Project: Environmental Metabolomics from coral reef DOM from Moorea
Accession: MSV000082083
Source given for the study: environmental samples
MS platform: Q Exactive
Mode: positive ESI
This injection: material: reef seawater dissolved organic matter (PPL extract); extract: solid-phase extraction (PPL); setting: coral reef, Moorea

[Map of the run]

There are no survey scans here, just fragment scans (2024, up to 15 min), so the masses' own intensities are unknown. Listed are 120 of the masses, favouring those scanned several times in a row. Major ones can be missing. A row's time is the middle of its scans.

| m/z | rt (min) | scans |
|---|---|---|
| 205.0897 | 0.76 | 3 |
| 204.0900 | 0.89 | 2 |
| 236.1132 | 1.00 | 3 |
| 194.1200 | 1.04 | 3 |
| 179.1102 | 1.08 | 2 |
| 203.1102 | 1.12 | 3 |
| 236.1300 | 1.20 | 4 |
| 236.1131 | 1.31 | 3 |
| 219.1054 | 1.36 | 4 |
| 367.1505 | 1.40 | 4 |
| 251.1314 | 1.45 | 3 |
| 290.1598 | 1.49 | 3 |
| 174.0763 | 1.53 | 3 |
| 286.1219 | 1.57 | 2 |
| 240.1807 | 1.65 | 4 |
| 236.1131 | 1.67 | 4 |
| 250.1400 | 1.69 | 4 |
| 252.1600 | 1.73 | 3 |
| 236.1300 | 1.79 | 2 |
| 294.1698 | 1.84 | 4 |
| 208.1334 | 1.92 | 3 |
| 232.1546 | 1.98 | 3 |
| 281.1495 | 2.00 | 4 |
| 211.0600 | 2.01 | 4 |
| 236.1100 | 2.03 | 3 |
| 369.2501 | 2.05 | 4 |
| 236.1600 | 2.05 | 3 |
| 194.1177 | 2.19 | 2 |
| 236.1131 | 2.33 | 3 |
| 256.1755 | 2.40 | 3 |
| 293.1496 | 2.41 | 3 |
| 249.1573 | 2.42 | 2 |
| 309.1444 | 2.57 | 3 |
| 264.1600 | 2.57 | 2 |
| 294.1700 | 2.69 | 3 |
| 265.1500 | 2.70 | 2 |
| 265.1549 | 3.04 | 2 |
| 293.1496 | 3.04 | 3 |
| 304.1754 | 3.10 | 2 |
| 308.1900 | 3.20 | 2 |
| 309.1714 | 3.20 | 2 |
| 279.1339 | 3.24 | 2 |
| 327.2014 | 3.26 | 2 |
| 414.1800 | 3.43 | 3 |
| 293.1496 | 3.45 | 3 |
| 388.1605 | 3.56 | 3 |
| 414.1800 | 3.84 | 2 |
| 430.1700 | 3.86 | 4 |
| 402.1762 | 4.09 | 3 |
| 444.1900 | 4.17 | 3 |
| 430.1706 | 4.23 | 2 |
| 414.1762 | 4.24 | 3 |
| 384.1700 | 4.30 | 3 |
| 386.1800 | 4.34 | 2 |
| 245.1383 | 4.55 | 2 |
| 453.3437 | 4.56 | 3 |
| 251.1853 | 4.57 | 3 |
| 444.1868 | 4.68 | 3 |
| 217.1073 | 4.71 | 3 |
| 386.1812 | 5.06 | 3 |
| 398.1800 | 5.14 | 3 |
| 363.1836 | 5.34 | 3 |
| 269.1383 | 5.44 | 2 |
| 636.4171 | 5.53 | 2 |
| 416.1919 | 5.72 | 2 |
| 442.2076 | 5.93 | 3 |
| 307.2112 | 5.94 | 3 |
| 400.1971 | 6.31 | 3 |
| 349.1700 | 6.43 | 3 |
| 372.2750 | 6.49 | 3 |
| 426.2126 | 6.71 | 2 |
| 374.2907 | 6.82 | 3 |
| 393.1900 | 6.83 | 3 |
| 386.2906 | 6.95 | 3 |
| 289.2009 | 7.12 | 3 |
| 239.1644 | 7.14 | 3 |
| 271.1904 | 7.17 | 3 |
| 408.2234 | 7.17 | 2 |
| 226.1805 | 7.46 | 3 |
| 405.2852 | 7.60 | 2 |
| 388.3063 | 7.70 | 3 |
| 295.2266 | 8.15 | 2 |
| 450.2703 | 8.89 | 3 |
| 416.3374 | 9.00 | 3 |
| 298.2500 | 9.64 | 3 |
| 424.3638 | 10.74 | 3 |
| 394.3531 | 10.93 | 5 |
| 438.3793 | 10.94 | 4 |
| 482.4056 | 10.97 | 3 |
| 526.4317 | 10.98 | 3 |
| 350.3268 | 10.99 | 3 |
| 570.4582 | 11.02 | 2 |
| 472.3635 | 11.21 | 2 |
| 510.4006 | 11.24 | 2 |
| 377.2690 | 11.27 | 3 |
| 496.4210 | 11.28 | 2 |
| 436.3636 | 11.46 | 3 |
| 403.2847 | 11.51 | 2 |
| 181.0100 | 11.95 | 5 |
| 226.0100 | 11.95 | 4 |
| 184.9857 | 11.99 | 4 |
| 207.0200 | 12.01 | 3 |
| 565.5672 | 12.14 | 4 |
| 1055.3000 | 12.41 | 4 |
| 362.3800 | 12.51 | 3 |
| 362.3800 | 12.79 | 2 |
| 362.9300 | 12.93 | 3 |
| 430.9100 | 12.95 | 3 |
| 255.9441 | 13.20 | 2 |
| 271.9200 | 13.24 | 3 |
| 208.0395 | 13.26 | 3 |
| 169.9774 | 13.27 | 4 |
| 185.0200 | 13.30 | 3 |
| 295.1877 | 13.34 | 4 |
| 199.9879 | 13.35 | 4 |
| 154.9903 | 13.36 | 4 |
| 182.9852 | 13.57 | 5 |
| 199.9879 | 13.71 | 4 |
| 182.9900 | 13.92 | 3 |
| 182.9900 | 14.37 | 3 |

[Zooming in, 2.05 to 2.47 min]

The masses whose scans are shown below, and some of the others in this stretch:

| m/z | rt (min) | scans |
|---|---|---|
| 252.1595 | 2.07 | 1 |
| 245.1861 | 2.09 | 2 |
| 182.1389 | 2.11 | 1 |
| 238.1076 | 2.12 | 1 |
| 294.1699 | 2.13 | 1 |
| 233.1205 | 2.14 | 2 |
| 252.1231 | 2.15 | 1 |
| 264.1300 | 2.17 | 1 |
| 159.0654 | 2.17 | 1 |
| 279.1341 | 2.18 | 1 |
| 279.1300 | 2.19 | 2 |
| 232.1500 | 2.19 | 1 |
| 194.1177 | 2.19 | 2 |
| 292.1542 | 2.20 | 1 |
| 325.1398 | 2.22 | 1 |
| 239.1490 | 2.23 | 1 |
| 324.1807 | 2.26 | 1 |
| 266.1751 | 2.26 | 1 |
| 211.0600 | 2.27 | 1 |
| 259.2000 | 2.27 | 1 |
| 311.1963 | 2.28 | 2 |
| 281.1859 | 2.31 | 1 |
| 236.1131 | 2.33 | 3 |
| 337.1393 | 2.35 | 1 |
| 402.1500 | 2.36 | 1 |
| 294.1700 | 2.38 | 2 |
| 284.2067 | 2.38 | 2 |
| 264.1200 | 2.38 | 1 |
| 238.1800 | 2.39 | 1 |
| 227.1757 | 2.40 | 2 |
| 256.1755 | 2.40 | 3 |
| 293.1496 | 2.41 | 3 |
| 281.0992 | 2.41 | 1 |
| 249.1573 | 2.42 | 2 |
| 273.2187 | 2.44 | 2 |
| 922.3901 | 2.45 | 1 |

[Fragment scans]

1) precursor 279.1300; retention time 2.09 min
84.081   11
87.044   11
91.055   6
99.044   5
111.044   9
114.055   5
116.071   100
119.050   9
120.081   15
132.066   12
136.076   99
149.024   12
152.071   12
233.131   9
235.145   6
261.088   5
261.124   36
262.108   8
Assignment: Small ions: 152.071 C8H10NO2+, 136.076 C8H10NO+, 132.066 C5H10NO3+, 120.081 C8H10N+, 116.071 C5H10NO2+, 114.055 C5H8NO2+, 111.044 C6H7O2+, 99.044 C5H7O2+, 91.055 C7H7+, 87.044 C4H7O2+, 84.081 C5H10N+. Often a marker: 136.076 (tyrosine immonium); isomers are possible. No confident formula. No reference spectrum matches.

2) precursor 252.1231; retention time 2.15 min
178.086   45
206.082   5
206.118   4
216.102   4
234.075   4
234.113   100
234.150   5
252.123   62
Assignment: Ion C13H18NO4+, likely [M+H]+ of C13H17NO4; structure open. Confidence 0.91.
Peak formulas, by exact mass:
- 252.123 C13H18NO4+ (precursor)
- 234.113 C13H16NO3+ (loss of H2O)
- 216.102 C13H14NO2+ (loss of 2 H2O)
- 206.118 C12H16NO2+ (loss of CH2O2)
- 206.082 C11H12NO3+ (loss of C2H6O)
- 178.086 C10H12NO2+ (loss of C3H6O2)

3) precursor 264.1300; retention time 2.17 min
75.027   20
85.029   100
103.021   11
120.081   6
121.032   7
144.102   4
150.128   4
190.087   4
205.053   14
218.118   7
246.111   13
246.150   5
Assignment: Small ions: 120.081 C8H10N+. No confident formula. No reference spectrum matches.

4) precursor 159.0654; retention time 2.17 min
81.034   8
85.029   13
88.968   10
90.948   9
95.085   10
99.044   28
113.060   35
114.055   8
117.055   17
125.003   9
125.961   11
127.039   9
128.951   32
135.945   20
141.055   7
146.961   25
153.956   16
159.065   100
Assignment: The ion is C7H11O4+. Possibly formed in the source.

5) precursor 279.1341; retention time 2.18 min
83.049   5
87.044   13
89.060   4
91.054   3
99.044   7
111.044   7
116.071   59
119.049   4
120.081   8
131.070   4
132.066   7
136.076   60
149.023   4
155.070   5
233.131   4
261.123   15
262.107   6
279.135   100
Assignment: Level 3: C14H18N2O4 | [M+H]+ | tyrosyl-proline or isomer | NC(Cc1ccc(O)cc1)C(=O)N1CCCC1C(=O)O. Class: Carboxylic acids and derivatives.
Peak formulas, by exact mass:
- 279.135 C14H19N2O4+ (precursor)
- 262.107 C14H16NO4+ (loss of NH3)
- 136.076 C8H10NO+
- 132.066 C5H10NO3+
- 120.081 C8H10N+
- 119.049 C8H7O+
- 116.071 C5H10NO2+
- 91.054 C7H7+

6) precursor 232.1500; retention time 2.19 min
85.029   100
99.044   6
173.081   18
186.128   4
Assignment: No confident formula. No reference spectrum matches.

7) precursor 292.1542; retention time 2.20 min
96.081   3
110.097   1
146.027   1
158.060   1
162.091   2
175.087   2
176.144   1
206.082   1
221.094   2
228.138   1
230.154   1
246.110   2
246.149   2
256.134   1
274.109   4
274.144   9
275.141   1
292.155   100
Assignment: Ion C16H22NO4+, likely [M+H]+ of C16H21NO4; structure open. Confidence 0.90.
Peak formulas, by exact mass:
- 292.155 C16H22NO4+ (precursor)
- 274.144 C16H20NO3+ (loss of H2O)
- 256.134 C16H18NO2+ (loss of 2 H2O)
- 246.149 C15H20NO2+ (loss of CH2O2)
- 230.154 C15H20NO+ (loss of CH2O3)
- 228.138 C15H18NO+ (loss of CH2O2 + H2O)
- 206.082 C11H12NO3+ (loss of C5H10O)
- 176.144 C12H18N+
- 162.091 C10H12NO+
- 158.060 C10H8NO+
- 110.097 C7H12N+
- 96.081 C6H10N+

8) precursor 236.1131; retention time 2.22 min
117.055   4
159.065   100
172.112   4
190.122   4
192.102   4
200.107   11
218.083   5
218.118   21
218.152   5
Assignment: [M+NH4]+ of C9H14O6, probably triacetin, CC(=O)OCC(COC(C)=O)OC(C)=O. Confidence 0.81.
Peak formulas, by exact mass:
- 159.065 C7H11O4+ (loss of C2H7NO2)
- 117.055 C5H9O3+
Candidates for C9H14O6 [M+NH4]+, with the chance of each:
- triacetin, CC(=O)OCC(COC(C)=O)OC(C)=O, p=81%
- 1,1-diacetyloxypropan-2-yl acetate, CC(=O)OC(C)C(OC(C)=O)OC(C)=O, p=4%
- not listed, p=15%

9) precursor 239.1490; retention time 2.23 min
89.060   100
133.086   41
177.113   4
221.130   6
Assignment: [M+H]+ of C10H22O6, probably pentaethylene glycol, OCCOCCOCCOCCOCCO. Confidence 0.83. Class: Organooxygen compounds.
Peak formulas, by exact mass:
- 177.113 C8H17O4+ (loss of C2H6O2)
- 133.086 C6H13O3+
- 89.060 C4H9O2+
Candidates for C10H22O6 [M+H]+, with the chance of each:
- pentaethylene glycol, OCCOCCOCCOCCOCCO, p=83%
- not listed, p=17%

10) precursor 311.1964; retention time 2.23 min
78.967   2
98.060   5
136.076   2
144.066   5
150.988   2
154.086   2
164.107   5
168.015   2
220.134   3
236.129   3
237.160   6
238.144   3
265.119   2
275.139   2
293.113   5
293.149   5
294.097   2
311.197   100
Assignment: Ion formula probably C16H27N2O4+. This ion alone may not settle the call. Confidence 0.82.
Peak formulas, by exact mass:
- 311.197 C16H27N2O4+ (precursor)
- 238.144 C13H20NO3+ (loss of C3H7NO)
- 237.160 C13H21N2O2+ (loss of C3H6O2)
- 236.129 C13H18NO3+ (loss of C3H9NO)
- 220.134 C13H18NO2+ (loss of C3H9NO2)
- 164.107 C10H14NO+
- 154.086 C8H12NO2+
- 144.066 C6H10NO3+
- 136.076 C8H10NO+
- 98.060 C5H8NO+

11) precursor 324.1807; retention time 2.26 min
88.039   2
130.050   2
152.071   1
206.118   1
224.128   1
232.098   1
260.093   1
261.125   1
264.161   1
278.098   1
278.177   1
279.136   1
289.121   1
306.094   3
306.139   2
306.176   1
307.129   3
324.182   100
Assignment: Ion formula probably C17H26NO5+. This ion alone may not settle the call.

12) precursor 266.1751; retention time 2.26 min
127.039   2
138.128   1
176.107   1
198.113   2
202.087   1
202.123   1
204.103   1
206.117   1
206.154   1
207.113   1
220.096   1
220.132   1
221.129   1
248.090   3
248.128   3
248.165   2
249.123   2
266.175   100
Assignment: Ion formula probably C15H24NO3+. This scan alone may not settle the call.

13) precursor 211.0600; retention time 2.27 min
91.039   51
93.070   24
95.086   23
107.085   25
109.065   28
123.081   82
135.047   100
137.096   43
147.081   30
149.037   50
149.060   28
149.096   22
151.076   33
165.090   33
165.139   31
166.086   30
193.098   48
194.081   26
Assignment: Small ions: 151.076 C9H11O2+, 123.081 C8H11O+, 109.065 C7H9O+, 107.085 C8H11+, 93.070 C7H9+, 91.039 C3H7O3+. No confident formula. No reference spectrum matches.

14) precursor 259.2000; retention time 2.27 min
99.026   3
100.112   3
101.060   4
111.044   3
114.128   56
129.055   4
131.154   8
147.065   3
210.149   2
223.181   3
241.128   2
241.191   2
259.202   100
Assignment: Small ions: 131.154 C7H19N2+, 129.055 C6H9O3+, 114.128 C7H16N+, 101.060 C5H9O2+, 100.112 C6H14N+. No confident formula. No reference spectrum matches.

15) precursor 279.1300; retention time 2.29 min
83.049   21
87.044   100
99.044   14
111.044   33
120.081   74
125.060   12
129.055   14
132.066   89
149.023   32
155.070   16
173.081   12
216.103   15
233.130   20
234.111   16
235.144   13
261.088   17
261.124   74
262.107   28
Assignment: Formula candidates: C9H19N4O6+ 0.69. The first would be C9H18N4O6 as [M+H]+. Assuming C9H19N4O6+: peaks explained: 132.066 C5H10NO3+, 129.055 C6H9O3+, 125.060 C7H9O2+, 120.081 C8H10N+, 111.044 C6H7O2+, 99.044 C5H7O2+, 87.044 C4H7O2+, 83.049 C5H7O+. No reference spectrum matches.

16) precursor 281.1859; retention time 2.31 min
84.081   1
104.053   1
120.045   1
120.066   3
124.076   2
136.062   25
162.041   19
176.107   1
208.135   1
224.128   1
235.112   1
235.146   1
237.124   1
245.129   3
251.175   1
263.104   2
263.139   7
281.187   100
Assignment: Ion formula probably C15H25N2O3+. This ion alone may not settle the call.

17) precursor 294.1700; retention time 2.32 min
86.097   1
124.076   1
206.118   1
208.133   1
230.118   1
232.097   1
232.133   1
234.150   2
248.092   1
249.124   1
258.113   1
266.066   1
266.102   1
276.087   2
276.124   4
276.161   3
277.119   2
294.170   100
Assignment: Ion formula probably C16H24NO4+.

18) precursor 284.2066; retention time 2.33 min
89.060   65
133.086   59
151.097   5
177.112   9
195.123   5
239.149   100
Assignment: Tentatively 3,6,9,12,15-Pentaoxaheptadecan-1-ol, CCOCCOCCOCCOCCOCCO (C12H26O6, [M+NH4]+). Confidence 0.55.
Peak formulas, by exact mass:
- 239.149 C10H23O6+ (loss of C2H7N)
- 195.123 C8H19O5+ (loss of C4H11NO)
- 151.097 C6H15O4+
- 133.086 C6H13O3+
- 89.060 C4H9O2+
Candidates for C12H26O6 [M+NH4]+, with the chance of each:
- 3,6,9,12,15-Pentaoxaheptadecan-1-ol, CCOCCOCCOCCOCCOCCO, p=55%
- not listed, p=45%

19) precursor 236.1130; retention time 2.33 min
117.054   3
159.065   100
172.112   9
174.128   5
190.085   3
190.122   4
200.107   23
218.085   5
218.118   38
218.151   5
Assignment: [M+NH4]+ of C9H14O6, probably triacetin, CC(=O)OCC(COC(C)=O)OC(C)=O. Confidence 0.80.
Peak formulas, by exact mass:
- 159.065 C7H11O4+ (loss of C2H7NO2)
Candidates for C9H14O6 [M+NH4]+, with the chance of each:
- triacetin, CC(=O)OCC(COC(C)=O)OC(C)=O, p=80%
- 1,1-diacetyloxypropan-2-yl acetate, CC(=O)OC(C)C(OC(C)=O)OC(C)=O, p=4%
- not listed, p=16%

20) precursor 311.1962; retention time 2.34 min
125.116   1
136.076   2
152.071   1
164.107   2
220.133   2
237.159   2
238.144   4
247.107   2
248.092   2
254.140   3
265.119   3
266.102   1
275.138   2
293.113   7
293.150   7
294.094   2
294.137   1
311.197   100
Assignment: Ion formula probably C16H27N2O4+. This ion alone may not settle the call.

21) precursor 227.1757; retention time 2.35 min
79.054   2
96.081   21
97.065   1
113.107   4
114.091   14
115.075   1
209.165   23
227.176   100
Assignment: The ion is C12H23N2O2+. Confidence 0.99.
Peak formulas, by exact mass:
- 227.176 C12H23N2O2+ (precursor)
- 209.165 C12H21N2O+ (loss of H2O)
- 115.075 C6H11O2+
- 114.091 C6H12NO+
- 113.107 C6H13N2+
- 96.081 C6H10N+
- 79.054 C6H7+

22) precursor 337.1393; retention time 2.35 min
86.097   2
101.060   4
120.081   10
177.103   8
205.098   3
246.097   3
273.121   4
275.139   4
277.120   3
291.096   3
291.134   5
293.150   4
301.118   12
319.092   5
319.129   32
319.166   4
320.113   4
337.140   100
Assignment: The ion is C16H21N2O6+. Confidence 0.98.
Peak formulas, by exact mass:
- 337.140 C16H21N2O6+ (precursor)
- 320.113 C16H18NO6+ (loss of NH3)
- 319.129 C16H19N2O5+ (loss of H2O)
- 301.118 C16H17N2O4+ (loss of 2 H2O)
- 293.150 C15H21N2O4+ (loss of CO2)
- 291.134 C15H19N2O4+ (loss of CH2O2)
- 275.139 C15H19N2O3+ (loss of CH2O3)
- 273.121 C12H19NO6+•
- 246.097 C10H16NO6+ (loss of C6H5N)
- 205.098 C11H13N2O2+
- 177.103 C10H13N2O+
- 120.081 C8H10N+
- 101.060 C5H9O2+
- 86.097 C5H12N+

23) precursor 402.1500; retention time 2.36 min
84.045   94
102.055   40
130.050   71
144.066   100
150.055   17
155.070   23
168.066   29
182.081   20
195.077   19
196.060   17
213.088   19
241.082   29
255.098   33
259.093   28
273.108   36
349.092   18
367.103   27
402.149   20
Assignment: The ion is C16H24N3O9+. Confidence 0.97. Class: Carboxylic acids and derivatives.
Peak formulas, by exact mass:
- 402.149 C16H24N3O9+ (precursor)
- 273.108 C11H17N2O6+
- 259.093 C10H15N2O6+
- 255.098 C11H15N2O5+
- 241.082 C10H13N2O5+
- 213.088 C9H13N2O4+
- 196.060 C9H10NO4+
- 195.077 C9H11N2O3+
- 182.081 C9H12NO3+
- 168.066 C8H10NO3+
- 155.070 C8H11O3+
- 150.055 C8H8NO2+
- 144.066 C6H10NO3+
- 130.050 C5H8NO3+
- 102.055 C4H8NO2+
- 84.045 C4H6NO+

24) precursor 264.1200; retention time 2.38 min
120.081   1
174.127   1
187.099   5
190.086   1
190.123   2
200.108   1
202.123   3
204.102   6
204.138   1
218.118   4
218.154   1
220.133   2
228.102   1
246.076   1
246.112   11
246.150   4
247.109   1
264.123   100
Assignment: Small ions: 120.081 C8H10N+. No confident formula. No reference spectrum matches.

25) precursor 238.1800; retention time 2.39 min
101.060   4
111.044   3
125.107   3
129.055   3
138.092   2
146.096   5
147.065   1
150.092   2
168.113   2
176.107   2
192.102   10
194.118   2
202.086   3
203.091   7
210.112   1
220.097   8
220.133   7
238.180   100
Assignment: Ion formula probably C14H24NO2+.

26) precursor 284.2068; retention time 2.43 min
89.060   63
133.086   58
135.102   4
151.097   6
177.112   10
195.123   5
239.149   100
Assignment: Tentatively 3,6,9,12,15-Pentaoxaheptadecan-1-ol, CCOCCOCCOCCOCCOCCO (C12H26O6, [M+NH4]+). Confidence 0.55.
Peak formulas, by exact mass:
- 239.149 C10H23O6+ (loss of C2H7N)
- 195.123 C8H19O5+ (loss of C4H11NO)
- 151.097 C6H15O4+
- 133.086 C6H13O3+
- 89.060 C4H9O2+
Candidates for C12H26O6 [M+NH4]+, with the chance of each:
- 3,6,9,12,15-Pentaoxaheptadecan-1-ol, CCOCCOCCOCCOCCOCCO, p=55%
- not listed, p=45%

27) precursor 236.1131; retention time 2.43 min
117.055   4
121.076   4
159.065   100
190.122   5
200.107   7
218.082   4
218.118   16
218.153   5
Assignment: [M+NH4]+ of C9H14O6, probably triacetin, CC(=O)OCC(COC(C)=O)OC(C)=O. Confidence 0.82.
Peak formulas, by exact mass:
- 159.065 C7H11O4+ (loss of C2H7NO2)
Candidates for C9H14O6 [M+NH4]+, with the chance of each:
- triacetin, CC(=O)OCC(COC(C)=O)OC(C)=O, p=82%
- 1,1-diacetyloxypropan-2-yl acetate, CC(=O)OC(C)C(OC(C)=O)OC(C)=O, p=4%
- not listed, p=14%

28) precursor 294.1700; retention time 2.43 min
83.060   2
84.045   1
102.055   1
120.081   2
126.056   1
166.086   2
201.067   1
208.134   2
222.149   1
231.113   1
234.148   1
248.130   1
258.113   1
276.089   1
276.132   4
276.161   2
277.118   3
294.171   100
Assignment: The ion is C16H24NO4+. This scan alone may not settle the call.

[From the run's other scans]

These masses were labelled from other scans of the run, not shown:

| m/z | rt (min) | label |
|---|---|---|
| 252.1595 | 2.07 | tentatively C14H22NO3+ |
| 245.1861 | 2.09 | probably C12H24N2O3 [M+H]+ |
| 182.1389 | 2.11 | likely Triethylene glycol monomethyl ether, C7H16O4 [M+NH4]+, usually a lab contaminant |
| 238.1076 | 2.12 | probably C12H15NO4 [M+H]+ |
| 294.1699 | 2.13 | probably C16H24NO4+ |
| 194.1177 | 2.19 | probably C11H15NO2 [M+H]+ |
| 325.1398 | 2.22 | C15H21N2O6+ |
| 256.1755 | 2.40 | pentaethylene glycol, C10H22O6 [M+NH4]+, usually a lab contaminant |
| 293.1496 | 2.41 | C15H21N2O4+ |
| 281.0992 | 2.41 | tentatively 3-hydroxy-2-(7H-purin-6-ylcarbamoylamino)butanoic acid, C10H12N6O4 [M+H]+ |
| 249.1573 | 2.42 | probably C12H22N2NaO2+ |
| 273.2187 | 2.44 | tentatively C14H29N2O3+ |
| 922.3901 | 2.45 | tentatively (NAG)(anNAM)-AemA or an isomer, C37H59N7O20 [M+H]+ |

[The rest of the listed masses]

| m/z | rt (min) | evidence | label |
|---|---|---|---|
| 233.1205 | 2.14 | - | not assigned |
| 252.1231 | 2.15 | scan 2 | probably C13H17NO4 [M+H]+ |
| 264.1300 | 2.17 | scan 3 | not assigned |
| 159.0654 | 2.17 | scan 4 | probably C7H11O4+ |
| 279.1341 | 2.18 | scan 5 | tentatively tyrosyl-proline or an isomer, C14H18N2O4 [M+H]+ |
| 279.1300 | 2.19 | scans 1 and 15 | not assigned |
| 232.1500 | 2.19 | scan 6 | not assigned |
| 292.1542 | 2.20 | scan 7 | probably C16H21NO4 [M+H]+ |
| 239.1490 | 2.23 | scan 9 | likely pentaethylene glycol, C10H22O6 [M+H]+, usually a lab contaminant |
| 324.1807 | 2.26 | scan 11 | tentatively C17H26NO5+ |
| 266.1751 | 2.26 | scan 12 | tentatively C15H24NO3+ |
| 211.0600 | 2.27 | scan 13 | not assigned |
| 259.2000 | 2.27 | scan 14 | not assigned |
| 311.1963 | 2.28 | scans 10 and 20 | tentatively C16H27N2O4+ |
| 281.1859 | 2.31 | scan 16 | tentatively C15H25N2O3+ |
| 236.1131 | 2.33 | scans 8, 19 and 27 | likely triacetin, C9H14O6 [M+NH4]+ |
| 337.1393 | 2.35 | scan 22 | C16H21N2O6+ |
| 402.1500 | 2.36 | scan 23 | C16H24N3O9+ |
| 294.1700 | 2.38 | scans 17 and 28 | tentatively C16H24NO4+ |
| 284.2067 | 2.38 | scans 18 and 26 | tentatively 3,6,9,12,15-Pentaoxaheptadecan-1-ol, C12H26O6 [M+NH4]+, usually a lab contaminant |
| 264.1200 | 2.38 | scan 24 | not assigned |
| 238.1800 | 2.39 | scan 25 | tentatively C14H24NO2+ |
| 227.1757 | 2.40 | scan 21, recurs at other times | C12H23N2O2+ (perhaps background, or a peak's tail) |